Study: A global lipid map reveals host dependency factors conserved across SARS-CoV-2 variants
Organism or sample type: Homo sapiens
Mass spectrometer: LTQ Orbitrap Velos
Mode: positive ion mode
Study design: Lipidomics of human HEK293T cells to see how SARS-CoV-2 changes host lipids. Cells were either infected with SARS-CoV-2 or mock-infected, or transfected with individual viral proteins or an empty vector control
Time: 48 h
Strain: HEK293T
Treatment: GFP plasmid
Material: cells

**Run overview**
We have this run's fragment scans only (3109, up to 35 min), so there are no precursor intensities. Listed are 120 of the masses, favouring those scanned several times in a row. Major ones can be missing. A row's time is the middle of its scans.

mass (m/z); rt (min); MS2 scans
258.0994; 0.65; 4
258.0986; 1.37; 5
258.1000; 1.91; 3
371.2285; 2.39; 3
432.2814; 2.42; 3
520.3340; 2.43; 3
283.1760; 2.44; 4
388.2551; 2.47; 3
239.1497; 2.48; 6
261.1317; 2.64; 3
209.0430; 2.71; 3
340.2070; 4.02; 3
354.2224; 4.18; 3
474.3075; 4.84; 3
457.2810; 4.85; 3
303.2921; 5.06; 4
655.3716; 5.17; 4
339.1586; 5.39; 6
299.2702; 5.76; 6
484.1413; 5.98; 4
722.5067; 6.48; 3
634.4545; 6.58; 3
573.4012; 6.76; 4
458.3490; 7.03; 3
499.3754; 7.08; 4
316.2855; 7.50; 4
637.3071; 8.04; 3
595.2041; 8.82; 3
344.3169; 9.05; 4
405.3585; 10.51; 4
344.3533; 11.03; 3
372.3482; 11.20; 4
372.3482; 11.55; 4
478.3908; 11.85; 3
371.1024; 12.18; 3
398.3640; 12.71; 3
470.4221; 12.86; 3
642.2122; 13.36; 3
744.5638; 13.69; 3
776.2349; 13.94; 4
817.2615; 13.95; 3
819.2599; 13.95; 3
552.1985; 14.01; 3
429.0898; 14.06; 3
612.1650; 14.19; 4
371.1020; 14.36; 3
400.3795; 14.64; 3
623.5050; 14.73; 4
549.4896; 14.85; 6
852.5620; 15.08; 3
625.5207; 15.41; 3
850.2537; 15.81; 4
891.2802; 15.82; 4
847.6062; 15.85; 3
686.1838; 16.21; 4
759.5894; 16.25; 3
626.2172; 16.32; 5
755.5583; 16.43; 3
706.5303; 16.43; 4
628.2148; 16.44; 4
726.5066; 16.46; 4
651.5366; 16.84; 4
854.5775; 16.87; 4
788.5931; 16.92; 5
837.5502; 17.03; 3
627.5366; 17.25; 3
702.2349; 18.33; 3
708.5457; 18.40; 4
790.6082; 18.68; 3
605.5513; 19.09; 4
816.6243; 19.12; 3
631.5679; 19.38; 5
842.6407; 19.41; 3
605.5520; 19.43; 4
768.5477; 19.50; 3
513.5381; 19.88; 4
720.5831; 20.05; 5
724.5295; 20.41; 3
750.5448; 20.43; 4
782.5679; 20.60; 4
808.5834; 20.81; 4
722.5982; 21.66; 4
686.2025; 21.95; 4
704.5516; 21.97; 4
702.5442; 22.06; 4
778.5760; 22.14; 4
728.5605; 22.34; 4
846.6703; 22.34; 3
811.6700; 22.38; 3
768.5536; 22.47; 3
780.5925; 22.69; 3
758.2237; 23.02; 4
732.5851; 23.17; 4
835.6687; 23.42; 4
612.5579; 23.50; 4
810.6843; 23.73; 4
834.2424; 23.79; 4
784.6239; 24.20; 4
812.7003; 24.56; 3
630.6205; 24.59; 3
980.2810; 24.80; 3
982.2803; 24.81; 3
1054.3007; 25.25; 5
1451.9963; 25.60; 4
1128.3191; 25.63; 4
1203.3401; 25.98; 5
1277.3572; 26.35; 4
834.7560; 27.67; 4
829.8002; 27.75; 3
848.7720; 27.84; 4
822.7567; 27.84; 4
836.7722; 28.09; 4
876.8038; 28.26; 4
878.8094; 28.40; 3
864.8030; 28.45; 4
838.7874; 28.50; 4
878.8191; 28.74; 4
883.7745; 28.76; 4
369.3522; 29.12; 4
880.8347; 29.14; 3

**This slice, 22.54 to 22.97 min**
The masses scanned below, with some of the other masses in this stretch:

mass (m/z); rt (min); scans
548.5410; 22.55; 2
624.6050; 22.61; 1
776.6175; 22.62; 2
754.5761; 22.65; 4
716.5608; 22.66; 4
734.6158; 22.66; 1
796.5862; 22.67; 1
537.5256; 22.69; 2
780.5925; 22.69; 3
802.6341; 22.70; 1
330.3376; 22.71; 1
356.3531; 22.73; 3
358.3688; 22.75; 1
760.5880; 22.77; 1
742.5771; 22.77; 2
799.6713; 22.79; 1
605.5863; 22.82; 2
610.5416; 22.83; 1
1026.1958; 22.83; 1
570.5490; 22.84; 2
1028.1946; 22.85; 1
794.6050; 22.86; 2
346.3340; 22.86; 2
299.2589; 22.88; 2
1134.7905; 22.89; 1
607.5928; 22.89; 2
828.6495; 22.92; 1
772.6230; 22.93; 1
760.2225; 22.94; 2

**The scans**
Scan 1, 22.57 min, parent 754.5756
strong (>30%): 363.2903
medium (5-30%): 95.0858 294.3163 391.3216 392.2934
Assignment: The ion is C43H81NO7P+. Estimated probability 1.00. Class: Glycerophospholipids.
Annotated peaks: 95.0858 C7H11+; 294.3163 C20H40N+; 363.2903 C23H39O3+; 391.3216 C25H43O3+; 392.2934 C20H43NO4P+

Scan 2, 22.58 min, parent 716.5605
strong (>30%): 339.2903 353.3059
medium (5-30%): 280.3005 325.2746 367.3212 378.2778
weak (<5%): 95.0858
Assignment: C40H79NO7P+; most likely C40H78NO7P as [M+H]+. No structure assigned. Estimated probability 1.00. Class: Glycerophospholipids.
Annotated peaks: 95.0858 C7H11+; 280.3005 C19H38N+; 325.2746 C20H37O3+; 339.2903 C21H39O3+; 353.3059 C22H41O3+; 367.3212 C23H43O3+; 378.2778 C19H41NO4P+

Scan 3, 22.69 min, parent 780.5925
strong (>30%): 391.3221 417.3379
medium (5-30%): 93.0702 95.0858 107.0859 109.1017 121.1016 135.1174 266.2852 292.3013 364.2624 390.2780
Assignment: The ion is C45H83NO7P+. Estimated probability 0.98. Class: Glycerophospholipids.
Annotated peaks: 93.0702 C7H9+; 95.0858 C7H11+; 107.0859 C8H11+; 109.1017 C8H13+; 121.1016 C9H13+; 135.1174 C10H15+; 266.2852 C18H36N+; 292.3013 C20H38N+; 364.2624 C18H39NO4P+; 390.2780 C20H41NO4P+; 391.3221 C25H43O3+; 417.3379 C27H45O3+

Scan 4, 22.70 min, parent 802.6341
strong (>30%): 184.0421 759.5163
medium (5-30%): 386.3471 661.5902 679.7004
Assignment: Best ion formula, uncertain: C45H89NO8P+. A better scan would help confirm this. Some main peaks are unassigned, so the spectrum may be mixed.

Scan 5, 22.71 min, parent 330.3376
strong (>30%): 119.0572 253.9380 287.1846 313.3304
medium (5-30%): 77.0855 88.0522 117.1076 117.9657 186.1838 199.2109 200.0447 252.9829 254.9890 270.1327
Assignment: Best ion formula, uncertain: C20H44NO2+. Some main peaks are unassigned, so the spectrum may be mixed.

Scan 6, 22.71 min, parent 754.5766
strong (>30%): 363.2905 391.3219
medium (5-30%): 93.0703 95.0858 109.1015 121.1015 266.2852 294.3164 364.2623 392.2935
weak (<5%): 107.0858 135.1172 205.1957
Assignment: The ion is C43H81NO7P+. Estimated probability 1.00. Class: Glycerophospholipids.
Annotated peaks: 93.0703 C7H9+; 95.0858 C7H11+; 107.0858 C8H11+; 109.1015 C8H13+; 121.1015 C9H13+; 135.1172 C10H15+; 205.1957 C15H25+; 266.2852 C18H36N+; 294.3164 C20H40N+; 363.2905 C23H39O3+; 364.2623 C18H39NO4P+; 391.3219 C25H43O3+; 392.2935 C20H43NO4P+

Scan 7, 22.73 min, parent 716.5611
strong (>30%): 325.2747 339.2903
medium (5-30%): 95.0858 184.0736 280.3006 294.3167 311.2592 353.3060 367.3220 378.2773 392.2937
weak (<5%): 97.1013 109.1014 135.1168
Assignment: C40H79NO7P+; most likely C40H78NO7P as [M+H]+. No structure assigned. Estimated probability 0.97. Class: Glycerophospholipids.
Annotated peaks: 95.0858 C7H11+; 97.1013 C7H13+; 109.1014 C8H13+; 135.1168 C10H15+; 184.0736 C5H15NO4P+; 280.3006 C19H38N+; 294.3167 C20H40N+; 311.2592 C19H35O3+; 325.2747 C20H37O3+; 339.2903 C21H39O3+; 353.3060 C22H41O3+; 367.3220 C23H43O3+; 378.2773 C19H41NO4P+; 392.2937 C20H43NO4P+

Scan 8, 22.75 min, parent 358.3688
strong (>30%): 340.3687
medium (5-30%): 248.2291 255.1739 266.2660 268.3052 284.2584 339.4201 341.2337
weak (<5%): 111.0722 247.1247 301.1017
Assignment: Best ion formula, uncertain: C22H48NO2+. Some main peaks are unassigned, so the spectrum may be mixed.

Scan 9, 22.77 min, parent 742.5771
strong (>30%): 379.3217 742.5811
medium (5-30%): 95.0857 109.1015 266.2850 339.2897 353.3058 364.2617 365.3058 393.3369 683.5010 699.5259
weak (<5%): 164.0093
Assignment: C42H81NO7P+; most likely C42H80NO7P as [M+H]+. No structure assigned. Estimated probability 0.96. Class: Glycerophospholipids.
Annotated peaks: 95.0857 C7H11+; 109.1015 C8H13+; 266.2850 C18H36N+; 339.2897 C21H39O3+; 353.3058 C22H41O3+; 364.2617 C18H39NO4P+; 365.3058 C23H41O3+; 379.3217 C24H43O3+; 393.3369 C25H45O3+; 683.5010 C39H72O7P+; 742.5811 C42H81NO7P+ precursor

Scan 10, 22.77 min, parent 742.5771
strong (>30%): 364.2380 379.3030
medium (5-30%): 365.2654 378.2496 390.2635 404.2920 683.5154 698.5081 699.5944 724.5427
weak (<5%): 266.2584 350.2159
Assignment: Best ion formula, uncertain: C42H81NO7P+. Estimated probability 0.89. Class: Glycerophospholipids. A better scan would help confirm this.
Annotated peaks: 404.2920 C25H40O4+•; 724.5427 C42H77O7P+•

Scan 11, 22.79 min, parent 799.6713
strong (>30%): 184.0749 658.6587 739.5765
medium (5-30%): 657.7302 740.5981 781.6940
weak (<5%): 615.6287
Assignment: The ion is C46H92N2O6P+.

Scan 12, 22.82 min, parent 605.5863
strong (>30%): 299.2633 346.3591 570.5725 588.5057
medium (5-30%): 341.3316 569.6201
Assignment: Likely inorganic or metal-containing ion. A better scan would help confirm this. Estimated probability 0.78.

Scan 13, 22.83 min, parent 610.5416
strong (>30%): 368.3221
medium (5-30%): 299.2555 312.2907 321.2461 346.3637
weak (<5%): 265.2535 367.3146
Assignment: Best ion formula, uncertain: C37H72NO5+. A better scan would help confirm this.

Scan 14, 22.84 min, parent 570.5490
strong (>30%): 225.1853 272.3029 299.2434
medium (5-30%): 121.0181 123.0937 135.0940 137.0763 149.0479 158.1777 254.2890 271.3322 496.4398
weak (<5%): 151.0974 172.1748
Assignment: Best ion formula, uncertain: C35H72NO4+. A better scan would help confirm this. Some main peaks are unassigned, so the spectrum may be mixed.

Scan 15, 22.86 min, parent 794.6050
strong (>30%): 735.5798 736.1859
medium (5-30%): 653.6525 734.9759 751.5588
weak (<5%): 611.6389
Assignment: The ion is C44H86NNaO7P+. A better scan would help confirm this. Some main peaks are unassigned, so the spectrum may be mixed.

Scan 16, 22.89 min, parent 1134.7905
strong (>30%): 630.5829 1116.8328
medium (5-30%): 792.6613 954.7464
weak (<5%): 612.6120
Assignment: Best ion formula, uncertain: C60H112NO18+. A better scan would help confirm this. Some main peaks are unassigned, so the spectrum may be mixed.

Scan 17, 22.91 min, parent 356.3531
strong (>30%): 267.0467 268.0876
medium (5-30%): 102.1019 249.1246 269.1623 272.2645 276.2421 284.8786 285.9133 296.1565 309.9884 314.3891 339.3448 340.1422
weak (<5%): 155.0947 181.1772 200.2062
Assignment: Best ion formula, uncertain: C22H46NO2+. Some main peaks are unassigned, so the spectrum may be mixed.

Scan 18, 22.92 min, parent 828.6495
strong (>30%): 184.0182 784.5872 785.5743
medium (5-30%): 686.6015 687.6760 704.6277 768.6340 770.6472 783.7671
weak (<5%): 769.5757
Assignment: Best ion formula, uncertain: C47H91NO8P+. A better scan would help confirm this. Some main peaks are unassigned, so the spectrum may be mixed.

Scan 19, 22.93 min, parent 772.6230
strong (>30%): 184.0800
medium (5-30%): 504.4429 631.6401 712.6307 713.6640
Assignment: Best ion formula, uncertain: C44H87NO7P+. A better scan would help confirm this.

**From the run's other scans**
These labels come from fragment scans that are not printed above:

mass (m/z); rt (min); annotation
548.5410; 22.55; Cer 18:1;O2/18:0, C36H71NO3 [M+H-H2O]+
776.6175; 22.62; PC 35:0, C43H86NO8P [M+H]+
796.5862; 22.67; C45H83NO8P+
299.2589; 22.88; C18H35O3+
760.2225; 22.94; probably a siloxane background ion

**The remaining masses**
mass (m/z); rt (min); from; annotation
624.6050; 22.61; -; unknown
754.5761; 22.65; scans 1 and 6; C43H81NO7P+
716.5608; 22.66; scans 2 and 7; probably C40H78NO7P [M+H]+
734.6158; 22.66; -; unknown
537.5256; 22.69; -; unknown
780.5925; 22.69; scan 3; C45H83NO7P+
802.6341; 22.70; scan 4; tentatively C45H89NO8P+ (the spectrum may be mixed)
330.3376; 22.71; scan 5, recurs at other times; tentatively C20H44NO2+ (the spectrum may be mixed) (perhaps background, or a peak's tail)
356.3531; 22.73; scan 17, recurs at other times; tentatively C22H46NO2+ (the spectrum may be mixed) (perhaps background, or a peak's tail)
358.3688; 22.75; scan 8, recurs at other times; tentatively C22H48NO2+ (the spectrum may be mixed) (perhaps background, or a peak's tail)
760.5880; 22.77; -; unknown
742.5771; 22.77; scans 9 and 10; probably C42H80NO7P [M+H]+
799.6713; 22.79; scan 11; probably C46H92N2O6P+
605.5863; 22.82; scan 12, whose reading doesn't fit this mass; unknown
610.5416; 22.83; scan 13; tentatively C37H72NO5+
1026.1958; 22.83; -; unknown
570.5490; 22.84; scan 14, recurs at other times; tentatively C35H72NO4+ (the spectrum may be mixed) (perhaps background, or a peak's tail)
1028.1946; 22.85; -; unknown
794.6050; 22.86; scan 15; probably C44H86NNaO7P+ (the spectrum may be mixed)
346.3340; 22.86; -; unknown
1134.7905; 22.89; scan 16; tentatively C60H112NO18+ (the spectrum may be mixed)
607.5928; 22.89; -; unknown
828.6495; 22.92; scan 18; tentatively C47H91NO8P+ (the spectrum may be mixed)
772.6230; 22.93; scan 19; tentatively C44H87NO7P+